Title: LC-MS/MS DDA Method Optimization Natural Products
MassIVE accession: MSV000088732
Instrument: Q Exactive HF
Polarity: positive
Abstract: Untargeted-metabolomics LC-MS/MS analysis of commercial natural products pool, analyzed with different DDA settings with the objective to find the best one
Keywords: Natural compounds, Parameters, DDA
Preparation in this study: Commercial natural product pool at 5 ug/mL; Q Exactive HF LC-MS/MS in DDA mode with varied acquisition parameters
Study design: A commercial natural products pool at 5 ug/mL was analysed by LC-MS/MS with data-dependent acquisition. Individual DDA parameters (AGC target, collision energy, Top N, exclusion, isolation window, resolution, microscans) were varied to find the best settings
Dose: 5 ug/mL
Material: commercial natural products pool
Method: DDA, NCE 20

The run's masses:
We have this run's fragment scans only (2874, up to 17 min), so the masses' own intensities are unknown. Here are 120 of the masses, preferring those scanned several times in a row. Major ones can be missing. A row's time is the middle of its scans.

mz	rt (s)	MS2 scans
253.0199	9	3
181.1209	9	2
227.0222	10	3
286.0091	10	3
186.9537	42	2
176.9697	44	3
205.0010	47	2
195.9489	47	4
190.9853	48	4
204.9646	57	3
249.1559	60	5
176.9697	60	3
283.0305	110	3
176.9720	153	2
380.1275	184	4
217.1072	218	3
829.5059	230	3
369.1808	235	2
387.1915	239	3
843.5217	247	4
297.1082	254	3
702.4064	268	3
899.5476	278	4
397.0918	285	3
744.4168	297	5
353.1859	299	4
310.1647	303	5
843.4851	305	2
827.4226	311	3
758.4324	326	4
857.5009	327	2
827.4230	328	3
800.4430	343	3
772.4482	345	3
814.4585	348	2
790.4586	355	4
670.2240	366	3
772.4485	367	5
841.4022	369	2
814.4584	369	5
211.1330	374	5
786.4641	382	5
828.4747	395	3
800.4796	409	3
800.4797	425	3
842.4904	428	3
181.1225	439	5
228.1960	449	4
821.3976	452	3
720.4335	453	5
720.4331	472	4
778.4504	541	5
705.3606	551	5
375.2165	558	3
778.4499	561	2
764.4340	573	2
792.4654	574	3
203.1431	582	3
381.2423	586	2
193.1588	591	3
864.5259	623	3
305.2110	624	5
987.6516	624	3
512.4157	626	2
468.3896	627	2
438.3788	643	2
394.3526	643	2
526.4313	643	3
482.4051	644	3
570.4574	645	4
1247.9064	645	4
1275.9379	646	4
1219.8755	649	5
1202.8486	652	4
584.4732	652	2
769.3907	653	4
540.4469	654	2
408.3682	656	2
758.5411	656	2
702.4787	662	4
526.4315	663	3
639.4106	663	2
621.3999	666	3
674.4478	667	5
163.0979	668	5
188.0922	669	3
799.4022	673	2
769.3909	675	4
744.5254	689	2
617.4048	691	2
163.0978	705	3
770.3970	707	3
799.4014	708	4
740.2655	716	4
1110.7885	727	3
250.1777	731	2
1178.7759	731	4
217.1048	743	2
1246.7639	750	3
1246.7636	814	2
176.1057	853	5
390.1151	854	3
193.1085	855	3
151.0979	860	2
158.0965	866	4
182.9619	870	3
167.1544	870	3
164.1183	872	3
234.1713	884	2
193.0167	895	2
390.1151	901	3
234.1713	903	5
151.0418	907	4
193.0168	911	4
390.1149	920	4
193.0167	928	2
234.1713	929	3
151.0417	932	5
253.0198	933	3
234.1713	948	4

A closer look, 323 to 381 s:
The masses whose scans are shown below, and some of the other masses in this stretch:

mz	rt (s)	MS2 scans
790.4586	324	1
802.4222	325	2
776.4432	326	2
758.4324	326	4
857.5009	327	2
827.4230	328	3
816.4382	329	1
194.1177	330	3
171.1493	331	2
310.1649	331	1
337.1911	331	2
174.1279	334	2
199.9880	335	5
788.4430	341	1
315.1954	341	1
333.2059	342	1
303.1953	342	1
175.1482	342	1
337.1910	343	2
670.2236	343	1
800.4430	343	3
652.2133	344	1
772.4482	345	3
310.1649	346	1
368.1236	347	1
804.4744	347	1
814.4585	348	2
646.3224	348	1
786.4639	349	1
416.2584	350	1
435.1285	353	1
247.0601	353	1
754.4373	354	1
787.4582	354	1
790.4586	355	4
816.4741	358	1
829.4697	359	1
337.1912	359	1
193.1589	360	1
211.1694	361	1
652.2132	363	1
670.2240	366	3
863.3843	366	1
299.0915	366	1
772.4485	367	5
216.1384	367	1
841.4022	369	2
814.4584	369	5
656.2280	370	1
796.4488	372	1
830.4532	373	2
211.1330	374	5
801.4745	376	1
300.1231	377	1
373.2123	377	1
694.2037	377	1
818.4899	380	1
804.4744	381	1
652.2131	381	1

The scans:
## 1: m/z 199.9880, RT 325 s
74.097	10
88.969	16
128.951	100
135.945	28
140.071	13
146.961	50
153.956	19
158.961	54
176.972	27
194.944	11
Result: Likely inorganic or metal-containing ion.

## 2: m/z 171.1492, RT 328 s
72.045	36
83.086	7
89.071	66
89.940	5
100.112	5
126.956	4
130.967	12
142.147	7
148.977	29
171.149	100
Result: [M+H]+ of C9H18N2O; best candidate, uncertain: 3-Cyclohexyl-1,1-dimethylurea, CN(C)C(=O)NC1CCCCC1.
Structure candidates for C9H18N2O [M+H]+, most likely first: 3-Cyclohexyl-1,1-dimethylurea, CN(C)C(=O)NC1CCCCC1, p=0.58 | something else, p=0.42
Fragment ions: m/z 171.149 C9H19N2O+ (precursor) | m/z 100.112 C6H14N+ | m/z 89.071 C3H9N2O+ | m/z 83.086 C6H11+ | m/z 72.045 C3H6NO+

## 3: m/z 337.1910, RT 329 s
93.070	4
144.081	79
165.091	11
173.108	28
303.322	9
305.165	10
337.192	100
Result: Composition C21H25N2O2+; not identified further. Likely class: Ibogan-type alkaloids.
Fragment ions: m/z 337.192 C21H25N2O2+ (precursor) | m/z 305.165 C20H21N2O+ | m/z 173.108 C11H13N2+ | m/z 165.091 C10H13O2+ | m/z 144.081 C10H10N+ | m/z 93.070 C7H9+

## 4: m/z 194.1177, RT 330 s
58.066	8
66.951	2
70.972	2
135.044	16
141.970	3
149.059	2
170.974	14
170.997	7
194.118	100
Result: Composition C11H16NO2+; not identified further. A better scan would help confirm this.

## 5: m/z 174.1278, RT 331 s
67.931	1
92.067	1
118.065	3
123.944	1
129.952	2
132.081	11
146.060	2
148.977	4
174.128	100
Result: Ion C12H16N+, likely [M+H]+ of C12H15N; structure open.
Fragment ions: m/z 174.128 C12H16N+ (precursor) | m/z 132.081 C9H10N+ | m/z 118.065 C8H8N+

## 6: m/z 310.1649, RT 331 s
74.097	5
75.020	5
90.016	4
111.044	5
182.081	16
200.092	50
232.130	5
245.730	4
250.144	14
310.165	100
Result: Composition C16H24NO5+; not identified further. Likely class: Carboxylic acids and derivatives.
Fragment ions: m/z 310.165 C16H24NO5+ (precursor) | m/z 250.144 C14H20NO3+ | m/z 200.092 C9H14NO4+ | m/z 182.081 C9H12NO3+ | m/z 111.044 C6H7O2+ | m/z 74.097 C4H12N+

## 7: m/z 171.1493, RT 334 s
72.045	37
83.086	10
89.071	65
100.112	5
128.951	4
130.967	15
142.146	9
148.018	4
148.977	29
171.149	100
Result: [M+H]+ of C9H18N2O; best candidate, uncertain: 3-Cyclohexyl-1,1-dimethylurea, CN(C)C(=O)NC1CCCCC1.
Structure candidates for C9H18N2O [M+H]+, most likely first: 3-Cyclohexyl-1,1-dimethylurea, CN(C)C(=O)NC1CCCCC1, p=0.58 | something else, p=0.42
Fragment ions: m/z 171.149 C9H19N2O+ (precursor) | m/z 100.112 C6H14N+ | m/z 89.071 C3H9N2O+ | m/z 83.086 C6H11+ | m/z 72.045 C3H6NO+

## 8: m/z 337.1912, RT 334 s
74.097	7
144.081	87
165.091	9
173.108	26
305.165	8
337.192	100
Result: Composition C21H25N2O2+; not identified further. Likely class: Ibogan-type alkaloids.
Fragment ions: m/z 337.192 C21H25N2O2+ (precursor) | m/z 305.165 C20H21N2O+ | m/z 173.108 C11H13N2+ | m/z 165.091 C10H13O2+ | m/z 144.081 C10H10N+ | m/z 74.097 C4H12N+

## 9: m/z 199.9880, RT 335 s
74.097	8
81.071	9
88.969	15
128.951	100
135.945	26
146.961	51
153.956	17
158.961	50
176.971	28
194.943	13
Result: Likely inorganic or metal-containing ion.

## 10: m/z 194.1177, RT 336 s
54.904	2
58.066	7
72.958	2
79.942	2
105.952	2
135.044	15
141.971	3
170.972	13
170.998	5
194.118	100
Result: Composition C11H16NO2+; not identified further. A better scan would help confirm this.

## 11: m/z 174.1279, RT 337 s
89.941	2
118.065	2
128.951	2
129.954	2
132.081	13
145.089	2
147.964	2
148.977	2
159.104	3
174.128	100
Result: [M+H]+ of C12H15N; best candidate, uncertain: 2,2,4-Trimethyl-1,2-dihydroquinoline, CC1=CC(C)(C)Nc2ccccc21.
Structure candidates for C12H15N [M+H]+, most likely first: 2,2,4-Trimethyl-1,2-dihydroquinoline, CC1=CC(C)(C)Nc2ccccc21, p=0.63 | something else, p=0.37
Fragment ions: m/z 174.128 C12H16N+ (precursor) | m/z 159.104 C11H13N+• | m/z 145.089 C10H11N+• | m/z 132.081 C9H10N+ | m/z 118.065 C8H8N+

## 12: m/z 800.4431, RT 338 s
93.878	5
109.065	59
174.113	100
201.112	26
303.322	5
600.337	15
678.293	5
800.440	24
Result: Ion C40H66NO15+, likely [M+H]+ of C40H65NO15; structure open. Likely class: Carboxylic acids and derivatives.
Fragment ions: m/z 800.440 C40H66NO15+ (precursor) | m/z 600.337 C30H50NO11+ | m/z 201.112 C10H17O4+ | m/z 174.113 C8H16NO3+ | m/z 109.065 C7H9O+

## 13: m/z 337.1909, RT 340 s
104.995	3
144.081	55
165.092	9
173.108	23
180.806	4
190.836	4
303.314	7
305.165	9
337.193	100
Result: Composition C21H25N2O2+; not identified further. Likely class: Ibogan-type alkaloids.
Fragment ions: m/z 337.193 C21H25N2O2+ (precursor) | m/z 305.165 C20H21N2O+ | m/z 173.108 C11H13N2+ | m/z 165.092 C10H13O2+ | m/z 144.081 C10H10N+

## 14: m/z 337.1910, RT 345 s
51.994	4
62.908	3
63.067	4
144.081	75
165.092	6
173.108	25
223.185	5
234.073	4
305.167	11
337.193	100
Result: Composition C21H25N2O2+; not identified further. Likely class: Ibogan-type alkaloids.
Fragment ions: m/z 337.193 C21H25N2O2+ (precursor) | m/z 173.108 C11H13N2+ | m/z 165.092 C10H13O2+ | m/z 144.081 C10H10N+

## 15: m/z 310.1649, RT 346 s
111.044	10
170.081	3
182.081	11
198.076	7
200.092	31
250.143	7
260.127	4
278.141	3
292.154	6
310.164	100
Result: Composition C16H24NO5+; not identified further. Likely class: Carboxylic acids and derivatives.
Fragment ions: m/z 310.164 C16H24NO5+ (precursor) | m/z 292.154 C16H22NO4+ | m/z 250.143 C14H20NO3+ | m/z 200.092 C9H14NO4+ | m/z 198.076 C9H12NO4+ | m/z 182.081 C9H12NO3+ | m/z 170.081 C8H12NO3+ | m/z 111.044 C6H7O2+

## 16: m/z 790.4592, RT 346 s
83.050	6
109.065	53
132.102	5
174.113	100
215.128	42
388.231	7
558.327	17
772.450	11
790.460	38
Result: Ion C39H68NO15+, likely [M+H]+ of C39H67NO15; structure open. Likely class: Fatty Acyls.
Fragment ions: m/z 790.460 C39H68NO15+ (precursor) | m/z 772.450 C39H66NO14+ | m/z 558.327 C28H48NO10+ | m/z 215.128 C11H19O4+ | m/z 174.113 C8H16NO3+ | m/z 132.102 C6H14NO2+ | m/z 109.065 C7H9O+ | m/z 83.050 C5H7O+

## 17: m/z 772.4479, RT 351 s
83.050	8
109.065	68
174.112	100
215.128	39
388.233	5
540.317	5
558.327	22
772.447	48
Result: Tentatively Leucomycin A5, CCCC(=O)OC1C(C)OC(OC2C(C)OC(OC3C(CC=O)CC(C)C(O)C=CC=CCC(C)OC(=O)CC(O)C3OC)C(O)C2N(C)C)CC1(C)O or a related isomer (C39H65NO14, [M+H]+). Likely class: Organooxygen compounds.
Structure candidates for C39H65NO14 [M+H]+, most likely first: Leucomycin A5, CCCC(=O)OC1C(C)OC(OC2C(C)OC(OC3C(CC=O)CC(C)C(O)C=CC=CCC(C)OC(=O)CC(O)C3OC)C(O)C2N(C)C)CC1(C)O, p=0.34 | COC1C(O)CC(=O)OC(C)CC=CC=CC(O)C(C)CC(CC=O)C1OC1OC(C)C(OC2CC(C)(O)C(OC(=O)C(C)C)C(C)O2)C(N(C)C)C1O (in silico), p=0.09 | something else, p=0.57
Fragment ions: m/z 772.447 C39H66NO14+ (precursor) | m/z 558.327 C28H48NO10+ | m/z 540.317 C28H46NO9+ | m/z 388.233 C19H34NO7+ | m/z 215.128 C11H19O4+ | m/z 174.112 C8H16NO3+ | m/z 109.065 C7H9O+ | m/z 83.050 C5H7O+

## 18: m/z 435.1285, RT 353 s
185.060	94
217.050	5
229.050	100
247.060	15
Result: Composition C21H23O10+; not identified further.
Fragment ions: m/z 247.060 C13H11O5+ | m/z 229.050 C13H9O4+ | m/z 217.050 C12H9O4+ | m/z 185.060 C12H9O2+

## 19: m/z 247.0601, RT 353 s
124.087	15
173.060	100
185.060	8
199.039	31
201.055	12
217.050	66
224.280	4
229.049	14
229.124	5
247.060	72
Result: Composition C13H11O5+; not identified further.
Fragment ions: m/z 247.060 C13H11O5+ (precursor) | m/z 229.049 C13H9O4+ | m/z 217.050 C12H9O4+ | m/z 201.055 C12H9O3+ | m/z 199.039 C12H7O3+ | m/z 185.060 C12H9O2+ | m/z 173.060 C11H9O2+

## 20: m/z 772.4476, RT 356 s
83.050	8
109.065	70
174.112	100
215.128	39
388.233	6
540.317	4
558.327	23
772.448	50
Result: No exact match. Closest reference: Turimycin H-5, COC1C(O)CC(=O)OC(C)CC=CC=CC(O)C(C)CC(CC=O)C1OC1OC(C)C(OC2CC(C)(O)C(OC(=O)CC(C)C)C(C)O2)C(N(C)C)C1O ([M+H]+ 786.4634), shifted by -14.0157 (-CH2). 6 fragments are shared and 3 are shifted. Ion C39H66NO14+, neutral C39H65NO14. Probably one CH2 fewer (demethylated form or lower homolog); the site is not known.
Fragment ions: m/z 772.448 C39H66NO14+ (precursor) | m/z 558.327 C28H48NO10+ | m/z 540.317 C28H46NO9+ | m/z 215.128 C11H19O4+ | m/z 174.112 C8H16NO3+ | m/z 109.065 C7H9O+ | m/z 83.050 C5H7O+

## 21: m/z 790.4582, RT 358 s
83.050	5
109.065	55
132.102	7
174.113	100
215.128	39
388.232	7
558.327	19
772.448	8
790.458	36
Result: Ion C39H68NO15+, likely [M+H]+ of C39H67NO15; structure open. Likely class: Fatty Acyls.
Fragment ions: m/z 790.458 C39H68NO15+ (precursor) | m/z 772.448 C39H66NO14+ | m/z 558.327 C28H48NO10+ | m/z 388.232 C19H34NO7+ | m/z 215.128 C11H19O4+ | m/z 174.113 C8H16NO3+ | m/z 132.102 C6H14NO2+ | m/z 109.065 C7H9O+ | m/z 83.050 C5H7O+

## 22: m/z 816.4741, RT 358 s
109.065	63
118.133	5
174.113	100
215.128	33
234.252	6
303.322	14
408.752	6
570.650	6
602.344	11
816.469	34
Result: Ion C41H70NO15+, likely [M+H]+ of C41H69NO15; structure open. Likely class: Carboxylic acids and derivatives.
Structure candidates for C41H69NO15 [M+H]+, most likely first: CCCC(=O)OC1C(C)OC(OC2C(C)OC(OC3C(CCO)CC(C)C(O)C=CC=CCC(C)OC(=O)CC(OC(C)=O)C3OC)C(O)C2N(C)C)CC1(C)O (in silico), p=0.13 | COC1C(OC(C)=O)CC(=O)OC(C)CC=CC=CC(O)C(C)CC(CCO)C1OC1OC(C)C(OC2CC(C)(O)C(OC(=O)C(C)C)C(C)O2)C(N(C)C)C1O (in silico), p=0.05 | something else, p=0.82
Fragment ions: m/z 816.469 C41H70NO15+ (precursor) | m/z 215.128 C11H19O4+ | m/z 174.113 C8H16NO3+ | m/z 109.065 C7H9O+

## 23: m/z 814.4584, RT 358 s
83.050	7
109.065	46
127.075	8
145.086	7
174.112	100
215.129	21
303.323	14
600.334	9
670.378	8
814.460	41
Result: Ion C41H68NO15+, likely [M+H]+ of C41H67NO15; structure open. Likely class: Carboxylic acids and derivatives.
Structure candidates for C41H67NO15 [M+H]+, most likely first: Leucomycin V, 3-acetate 4B-butanoate, CCCC(=O)OC1C(C)OC(OC2C(C)OC(OC3C(CC=O)CC(C)C(O)C=CC=CCC(C)OC(=O)CC(OC(C)=O)C3OC)C(O)C2N(C)C)CC1(C)O, p=0.12 | COC1C(OC(C)=O)CC(=O)OC(C)CC=CC=CC(O)C(C)CC(CC=O)C1OC1OC(C)C(OC2CC(C)(O)C(OC(=O)C(C)C)C(C)O2)C(N(C)C)C1O (in silico), p=0.09 | midecamycin, CCC(=O)OC1CC(=O)OC(C)CC=CC=CC(O)C(C)CC(CC=O)C(OC2OC(C)C(OC3CC(C)(O)C(OC(=O)CC)C(C)O3)C(N(C)C)C2O)C1OC, p=0.09 | CCCC(=O)OC1C(C)OC(OC2C(C)OC(OC3C(CC=O)CC(C)C(OC(C)=O)C=CC=CCC(C)OC(=O)CC(O)C3OC)C(O)C2N(C)C)CC1(C)O, p=0.06 | something else, p=0.64
Fragment ions: m/z 814.460 C41H68NO15+ (precursor) | m/z 215.129 C11H19O4+ | m/z 174.112 C8H16NO3+ | m/z 145.086 C7H13O3+ | m/z 127.075 C7H11O2+ | m/z 109.065 C7H9O+ | m/z 83.050 C5H7O+

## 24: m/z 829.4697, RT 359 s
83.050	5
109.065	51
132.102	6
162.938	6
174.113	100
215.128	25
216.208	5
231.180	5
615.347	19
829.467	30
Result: Composition C41H69N2O15+; not identified further.
Fragment ions: m/z 829.467 C41H69N2O15+ (precursor) | m/z 215.128 C11H19O4+ | m/z 174.113 C8H16NO3+ | m/z 132.102 C6H14NO2+ | m/z 109.065 C7H9O+ | m/z 83.050 C5H7O+

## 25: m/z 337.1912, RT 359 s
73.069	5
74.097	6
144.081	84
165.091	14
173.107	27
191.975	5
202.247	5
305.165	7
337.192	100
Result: Composition C21H25N2O2+; not identified further. Likely class: Ibogan-type alkaloids.
Fragment ions: m/z 337.192 C21H25N2O2+ (precursor) | m/z 305.165 C20H21N2O+ | m/z 173.107 C11H13N2+ | m/z 165.091 C10H13O2+ | m/z 144.081 C10H10N+ | m/z 74.097 C4H12N+

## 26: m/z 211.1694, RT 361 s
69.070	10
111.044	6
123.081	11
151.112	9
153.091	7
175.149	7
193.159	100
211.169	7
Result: Composition C13H23O2+; not identified further.
Fragment ions: m/z 211.169 C13H23O2+ (precursor) | m/z 193.159 C13H21O+ | m/z 175.149 C13H19+ | m/z 153.091 C9H13O2+ | m/z 151.112 C10H15O+ | m/z 123.081 C8H11O+ | m/z 111.044 C6H7O2+ | m/z 69.070 C5H9+

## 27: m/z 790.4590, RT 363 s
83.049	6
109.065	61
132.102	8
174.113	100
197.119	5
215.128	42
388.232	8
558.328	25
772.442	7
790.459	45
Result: Ion C39H68NO15+, likely [M+H]+ of C39H67NO15; structure open. Likely class: Fatty Acyls.
Fragment ions: m/z 790.459 C39H68NO15+ (precursor) | m/z 558.328 C28H48NO10+ | m/z 388.232 C19H34NO7+ | m/z 215.128 C11H19O4+ | m/z 174.113 C8H16NO3+ | m/z 132.102 C6H14NO2+ | m/z 109.065 C7H9O+ | m/z 83.049 C5H7O+

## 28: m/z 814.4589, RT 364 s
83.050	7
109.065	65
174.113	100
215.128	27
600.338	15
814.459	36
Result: Ion C41H68NO15+, likely [M+H]+ of C41H67NO15; structure open. Likely class: Carboxylic acids and derivatives.
Structure candidates for C41H67NO15 [M+H]+, most likely first: Leucomycin V, 3-acetate 4B-butanoate, CCCC(=O)OC1C(C)OC(OC2C(C)OC(OC3C(CC=O)CC(C)C(O)C=CC=CCC(C)OC(=O)CC(OC(C)=O)C3OC)C(O)C2N(C)C)CC1(C)O, p=0.12 | COC1C(OC(C)=O)CC(=O)OC(C)CC=CC=CC(O)C(C)CC(CC=O)C1OC1OC(C)C(OC2CC(C)(O)C(OC(=O)C(C)C)C(C)O2)C(N(C)C)C1O (in silico), p=0.09 | midecamycin, CCC(=O)OC1CC(=O)OC(C)CC=CC=CC(O)C(C)CC(CC=O)C(OC2OC(C)C(OC3CC(C)(O)C(OC(=O)CC)C(C)O3)C(N(C)C)C2O)C1OC, p=0.09 | CCCC(=O)OC1C(C)OC(OC2C(C)OC(OC3C(CC=O)CC(C)C(OC(C)=O)C=CC=CCC(C)OC(=O)CC(O)C3OC)C(O)C2N(C)C)CC1(C)O, p=0.06 | something else, p=0.64
Fragment ions: m/z 814.459 C41H68NO15+ (precursor) | m/z 600.338 C30H50NO11+ | m/z 215.128 C11H19O4+ | m/z 174.113 C8H16NO3+ | m/z 109.065 C7H9O+ | m/z 83.050 C5H7O+

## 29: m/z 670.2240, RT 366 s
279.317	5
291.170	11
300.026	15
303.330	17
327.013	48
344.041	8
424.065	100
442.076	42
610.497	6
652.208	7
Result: Ion C32H41BrN5O6+, likely [M+H]+ of C32H40BrN5O6; structure open. Likely class: Ergoline and derivatives.
Structure candidates for C32H40BrN5O6 [M+H]+, most likely first: CC(C)CC1C(=O)N2CCCC2C2(O)OC(NC(=O)C3(O)C=C4c5cccc6[nH]c(Br)c(c56)CC4N(C)C3)(C(C)C)C(=O)N12, p=0.17 | CC(C)CC1C(=O)N2CCCC2C2(O)OC(NC(=O)C3C=C4c5cccc6[nH]c(Br)c(c56)CC4[N+](C)([O-])C3)(C(C)C)C(=O)N12, p=0.05 | CCC(C)C1C(=O)N2CCCC2C2(O)OC(NC(=O)C3(O)C=C4c5cccc6[nH]c(Br)c(c56)CC4N(C)C3)(C(C)C)C(=O)N12 (in silico), p=0.04 | something else, p=0.74
Fragment ions: m/z 442.076 C21H21BrN3O3+ | m/z 424.065 C21H19BrN3O2+ | m/z 327.013 C16H12BrN2O+ | m/z 291.170 C16H23N2O3+

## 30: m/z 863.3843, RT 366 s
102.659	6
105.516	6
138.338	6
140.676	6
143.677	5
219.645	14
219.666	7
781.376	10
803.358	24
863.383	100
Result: Tentative composition C46H56N4NaO11+. This ion alone may not settle the call.

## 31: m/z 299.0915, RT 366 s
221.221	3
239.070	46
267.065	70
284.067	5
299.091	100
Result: Composition C17H15O5+; not identified further.
Fragment ions: m/z 299.091 C17H15O5+ (precursor) | m/z 267.065 C16H11O4+ | m/z 239.070 C15H11O3+

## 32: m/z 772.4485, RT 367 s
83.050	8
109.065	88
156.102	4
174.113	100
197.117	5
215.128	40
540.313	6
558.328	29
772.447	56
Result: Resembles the [M+H]+ spectrum of Turimycin H-5 (COC1C(O)CC(=O)OC(C)CC=CC=CC(O)C(C)CC(CC=O)C1OC1OC(C)C(OC2CC(C)(O)C(OC(=O)CC(C)C)C(C)O2)C(N(C)C)C1O, m/z 786.4634); the precursor differs by -CH2. 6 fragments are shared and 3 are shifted. Formula C39H65NO14, [M+H]+. Suggests one CH2 fewer (demethylated form or lower homolog).
Fragment ions: m/z 772.447 C39H66NO14+ (precursor) | m/z 558.328 C28H48NO10+ | m/z 215.128 C11H19O4+ | m/z 197.117 C11H17O3+ | m/z 174.113 C8H16NO3+ | m/z 156.102 C8H14NO2+ | m/z 109.065 C7H9O+ | m/z 83.050 C5H7O+

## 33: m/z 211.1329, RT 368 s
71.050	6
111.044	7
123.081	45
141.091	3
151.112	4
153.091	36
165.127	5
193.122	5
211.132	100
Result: Composition C12H19O3+; not identified further.
Fragment ions: m/z 211.132 C12H19O3+ (precursor) | m/z 193.122 C12H17O2+ | m/z 165.127 C11H17O+ | m/z 153.091 C9H13O2+ | m/z 151.112 C10H15O+ | m/z 141.091 C8H13O2+ | m/z 123.081 C8H11O+ | m/z 111.044 C6H7O2+ | m/z 71.050 C4H7O+

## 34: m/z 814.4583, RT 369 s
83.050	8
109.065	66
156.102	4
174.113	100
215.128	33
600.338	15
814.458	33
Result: Ion C41H68NO15+, likely [M+H]+ of C41H67NO15; structure open. Likely class: Carboxylic acids and derivatives.
Structure candidates for C41H67NO15 [M+H]+, most likely first: Leucomycin V, 3-acetate 4B-butanoate, CCCC(=O)OC1C(C)OC(OC2C(C)OC(OC3C(CC=O)CC(C)C(O)C=CC=CCC(C)OC(=O)CC(OC(C)=O)C3OC)C(O)C2N(C)C)CC1(C)O, p=0.12 | COC1C(OC(C)=O)CC(=O)OC(C)CC=CC=CC(O)C(C)CC(CC=O)C1OC1OC(C)C(OC2CC(C)(O)C(OC(=O)C(C)C)C(C)O2)C(N(C)C)C1O (in silico), p=0.09 | midecamycin, CCC(=O)OC1CC(=O)OC(C)CC=CC=CC(O)C(C)CC(CC=O)C(OC2OC(C)C(OC3CC(C)(O)C(OC(=O)CC)C(C)O3)C(N(C)C)C2O)C1OC, p=0.09 | CCCC(=O)OC1C(C)OC(OC2C(C)OC(OC3C(CC=O)CC(C)C(OC(C)=O)C=CC=CCC(C)OC(=O)CC(O)C3OC)C(O)C2N(C)C)CC1(C)O, p=0.06 | something else, p=0.64
Fragment ions: m/z 814.458 C41H68NO15+ (precursor) | m/z 600.338 C30H50NO11+ | m/z 215.128 C11H19O4+ | m/z 174.113 C8H16NO3+ | m/z 156.102 C8H14NO2+ | m/z 109.065 C7H9O+ | m/z 83.050 C5H7O+

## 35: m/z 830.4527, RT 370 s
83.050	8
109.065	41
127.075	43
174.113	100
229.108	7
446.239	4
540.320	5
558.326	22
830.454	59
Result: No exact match. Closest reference: Turimycin H-5, COC1C(O)CC(=O)OC(C)CC=CC=CC(O)C(C)CC(CC=O)C1OC1OC(C)C(OC2CC(C)(O)C(OC(=O)CC(C)C)C(C)O2)C(N(C)C)C1O ([M+H]+ 786.4634), shifted by +43.9898 (+CO2). 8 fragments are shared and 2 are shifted. Likely C41H67NO16, observed as [M+H]+. The formula is firmer than the structure.
Fragment ions: m/z 830.454 C41H68NO16+ (precursor) | m/z 446.239 C21H36NO9+ | m/z 229.108 C11H17O5+ | m/z 174.113 C8H16NO3+ | m/z 127.075 C7H11O2+ | m/z 109.065 C7H9O+ | m/z 83.050 C5H7O+

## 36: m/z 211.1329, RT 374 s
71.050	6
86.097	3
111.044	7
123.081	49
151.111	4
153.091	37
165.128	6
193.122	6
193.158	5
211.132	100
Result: Composition C12H19O3+; not identified further.
Fragment ions: m/z 211.132 C12H19O3+ (precursor) | m/z 193.122 C12H17O2+ | m/z 165.128 C11H17O+ | m/z 153.091 C9H13O2+ | m/z 151.111 C10H15O+ | m/z 123.081 C8H11O+ | m/z 111.044 C6H7O2+ | m/z 71.050 C4H7O+

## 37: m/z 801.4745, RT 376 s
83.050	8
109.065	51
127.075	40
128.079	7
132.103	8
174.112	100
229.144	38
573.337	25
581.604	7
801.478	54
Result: [M+NH4]+ of C40H65NO14: Niddamycin B, COC1C(O)CC(=O)OC(C)CC=CC=CC(=O)C(C)CC(CC=O)C1OC1OC(C)C(OC2CC(C)(O)C(OC(=O)CC(C)C)C(C)O2)C(N(C)C)C1O, or an isomer much like it.
Structure candidates for C40H65NO14 [M+NH4]+, most likely first: Niddamycin B, COC1C(O)CC(=O)OC(C)CC=CC=CC(=O)C(C)CC(CC=O)C1OC1OC(C)C(OC2CC(C)(O)C(OC(=O)CC(C)C)C(C)O2)C(N(C)C)C1O, p=0.28 | something else, p=0.72
Fragment ions: m/z 801.478 C40H69N2O14+ (precursor) | m/z 229.144 C12H21O4+ | m/z 174.112 C8H16NO3+ | m/z 132.103 C6H14NO2+ | m/z 127.075 C7H11O2+ | m/z 109.065 C7H9O+

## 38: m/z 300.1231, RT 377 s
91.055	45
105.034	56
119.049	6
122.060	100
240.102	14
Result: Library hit: COC(=O)C(O)C(NC(=O)c1ccccc1)c1ccccc1; C17H17NO4; [M+H]+. Class: Benzenoids / Benzene and substituted derivatives.
Fragment ions: m/z 240.102 C15H14NO2+ | m/z 122.060 C7H8NO+ | m/z 119.049 C8H7O+ | m/z 105.034 C7H5O+ benzoyl | m/z 91.055 C7H7+ benzyl/tropylium

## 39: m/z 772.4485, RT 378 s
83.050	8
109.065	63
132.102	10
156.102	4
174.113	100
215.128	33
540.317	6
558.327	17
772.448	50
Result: Level 3: related to the [M+H]+ ion of Turimycin H-5, COC1C(O)CC(=O)OC(C)CC=CC=CC(O)C(C)CC(CC=O)C1OC1OC(C)C(OC2CC(C)(O)C(OC(=O)CC(C)C)C(C)O2)C(N(C)C)C1O, with -CH2 (-14.0157 Da). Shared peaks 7, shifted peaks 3. That gives C39H65NO14 ([M+H]+). Likely change: one CH2 fewer (demethylated form or lower homolog).
Fragment ions: m/z 772.448 C39H66NO14+ (precursor) | m/z 558.327 C28H48NO10+ | m/z 540.317 C28H46NO9+ | m/z 215.128 C11H19O4+ | m/z 174.113 C8H16NO3+ | m/z 156.102 C8H14NO2+ | m/z 109.065 C7H9O+ | m/z 83.050 C5H7O+

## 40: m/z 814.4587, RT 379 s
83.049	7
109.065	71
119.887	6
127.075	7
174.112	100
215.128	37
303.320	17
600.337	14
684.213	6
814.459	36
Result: Ion C41H68NO15+, likely [M+H]+ of C41H67NO15; structure open. Likely class: Carboxylic acids and derivatives.
Structure candidates for C41H67NO15 [M+H]+, most likely first: Leucomycin V, 3-acetate 4B-butanoate, CCCC(=O)OC1C(C)OC(OC2C(C)OC(OC3C(CC=O)CC(C)C(O)C=CC=CCC(C)OC(=O)CC(OC(C)=O)C3OC)C(O)C2N(C)C)CC1(C)O, p=0.12 | COC1C(OC(C)=O)CC(=O)OC(C)CC=CC=CC(O)C(C)CC(CC=O)C1OC1OC(C)C(OC2CC(C)(O)C(OC(=O)C(C)C)C(C)O2)C(N(C)C)C1O (in silico), p=0.09 | midecamycin, CCC(=O)OC1CC(=O)OC(C)CC=CC=CC(O)C(C)CC(CC=O)C(OC2OC(C)C(OC3CC(C)(O)C(OC(=O)CC)C(C)O3)C(N(C)C)C2O)C1OC, p=0.09 | CCCC(=O)OC1C(C)OC(OC2C(C)OC(OC3C(CC=O)CC(C)C(OC(C)=O)C=CC=CCC(C)OC(=O)CC(O)C3OC)C(O)C2N(C)C)CC1(C)O, p=0.06 | something else, p=0.64
Fragment ions: m/z 814.459 C41H68NO15+ (precursor) | m/z 600.337 C30H50NO11+ | m/z 215.128 C11H19O4+ | m/z 174.112 C8H16NO3+ | m/z 127.075 C7H11O2+ | m/z 109.065 C7H9O+ | m/z 83.049 C5H7O+

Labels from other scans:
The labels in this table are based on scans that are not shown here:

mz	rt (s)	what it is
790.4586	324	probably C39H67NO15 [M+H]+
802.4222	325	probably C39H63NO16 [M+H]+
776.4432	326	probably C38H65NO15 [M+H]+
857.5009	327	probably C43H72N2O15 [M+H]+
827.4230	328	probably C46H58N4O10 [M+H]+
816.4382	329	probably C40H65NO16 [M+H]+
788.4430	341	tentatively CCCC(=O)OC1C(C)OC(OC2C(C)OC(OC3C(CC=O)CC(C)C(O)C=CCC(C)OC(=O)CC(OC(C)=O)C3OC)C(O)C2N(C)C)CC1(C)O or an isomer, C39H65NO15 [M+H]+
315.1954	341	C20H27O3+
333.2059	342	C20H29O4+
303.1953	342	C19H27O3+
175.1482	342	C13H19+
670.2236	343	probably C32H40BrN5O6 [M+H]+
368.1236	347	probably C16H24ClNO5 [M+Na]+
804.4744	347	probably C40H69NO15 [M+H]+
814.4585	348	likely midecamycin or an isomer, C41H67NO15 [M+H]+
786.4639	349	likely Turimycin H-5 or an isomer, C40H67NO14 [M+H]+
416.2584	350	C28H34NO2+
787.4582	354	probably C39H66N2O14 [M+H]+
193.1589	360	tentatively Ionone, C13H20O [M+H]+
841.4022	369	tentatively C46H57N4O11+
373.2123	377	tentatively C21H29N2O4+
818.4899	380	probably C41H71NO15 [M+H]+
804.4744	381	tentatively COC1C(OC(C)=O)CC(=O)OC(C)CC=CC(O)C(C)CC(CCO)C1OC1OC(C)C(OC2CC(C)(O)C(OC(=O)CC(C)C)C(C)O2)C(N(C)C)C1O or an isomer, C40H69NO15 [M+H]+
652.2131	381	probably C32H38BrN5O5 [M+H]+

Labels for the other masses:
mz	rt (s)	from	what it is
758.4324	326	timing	probably [M+H-H2O]+ of the molecule that gives 776.4432 (C38H65NO15)
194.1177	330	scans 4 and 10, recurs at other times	probably C11H16NO2+ (perhaps background, or a peak's tail)
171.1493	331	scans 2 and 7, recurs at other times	tentatively 3-Cyclohexyl-1,1-dimethylurea, C9H18N2O [M+H]+ (perhaps background, or a peak's tail)
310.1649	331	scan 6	C16H24NO5+
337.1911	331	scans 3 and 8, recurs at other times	C21H25N2O2+ (perhaps background, or a peak's tail)
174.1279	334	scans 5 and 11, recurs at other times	tentatively 2,2,4-Trimethyl-1,2-dihydroquinoline, C12H15N [M+H]+, usually a lab contaminant (perhaps background, or a peak's tail)
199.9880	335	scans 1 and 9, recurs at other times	probably an inorganic or metal-containing ion (perhaps background, or a peak's tail)
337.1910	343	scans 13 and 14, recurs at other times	C21H25N2O2+ (perhaps background, or a peak's tail)
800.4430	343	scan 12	probably C40H65NO15 [M+H]+
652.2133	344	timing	probably [M+H-H2O]+ of the molecule that gives 670.2236 (C32H40BrN5O6)
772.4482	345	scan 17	tentatively Leucomycin A5 or an isomer, C39H65NO14 [M+H]+
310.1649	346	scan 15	C16H24NO5+
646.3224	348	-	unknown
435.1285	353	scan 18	C21H23O10+
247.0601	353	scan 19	C13H11O5+
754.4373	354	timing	probably [M+H-2H2O]+ of the molecule that gives 790.4586 (C39H67NO15)
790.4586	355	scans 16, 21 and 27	probably C39H67NO15 [M+H]+
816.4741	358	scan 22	probably C41H69NO15 [M+H]+
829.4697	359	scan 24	C41H69N2O15+
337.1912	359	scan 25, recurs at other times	C21H25N2O2+ (perhaps background, or a peak's tail)
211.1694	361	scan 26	C13H23O2+
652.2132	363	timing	probably [M+H-H2O]+ of the molecule that gives 670.2240 (C32H40BrN5O6)
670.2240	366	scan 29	probably C32H40BrN5O6 [M+H]+
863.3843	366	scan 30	tentatively C46H56N4NaO11+
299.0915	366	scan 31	C17H15O5+
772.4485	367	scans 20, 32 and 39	probably C39H65NO14 [M+H]+
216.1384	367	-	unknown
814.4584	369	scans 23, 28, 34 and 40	probably C41H67NO15 [M+H]+
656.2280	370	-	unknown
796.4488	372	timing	probably [M+H-H2O]+ of the molecule that gives 814.4584 (C41H67NO15)
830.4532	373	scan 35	probably C41H67NO16 [M+H]+
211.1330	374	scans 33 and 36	C12H19O3+
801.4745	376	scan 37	Niddamycin B or an isomer, C40H65NO14 [M+NH4]+
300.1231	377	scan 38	putatively COC(=O)C(O)C(NC(=O)c1ccccc1)c1ccccc1, C17H17NO4 [M+H]+
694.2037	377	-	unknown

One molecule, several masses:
- At 326 s, 2 masses probably come from one molecule, C38H65NO15: 776.4432 [M+H]+ and 758.4324 [M+H-H2O]+.
- At 343 s, 2 masses probably come from one molecule, C32H40BrN5O6: 670.2236 [M+H]+ and 652.2133 [M+H-H2O]+.
- At 355 s, 2 masses probably come from one molecule, C39H67NO15: 790.4586 [M+H]+ and 754.4373 [M+H-2H2O]+.
- At 366 s, 2 masses probably come from one molecule, C32H40BrN5O6: 670.2240 [M+H]+ and 652.2132 [M+H-H2O]+.
- At 369 s, 2 masses probably come from one molecule, C41H67NO15: 814.4584 [M+H]+ and 796.4488 [M+H-H2O]+.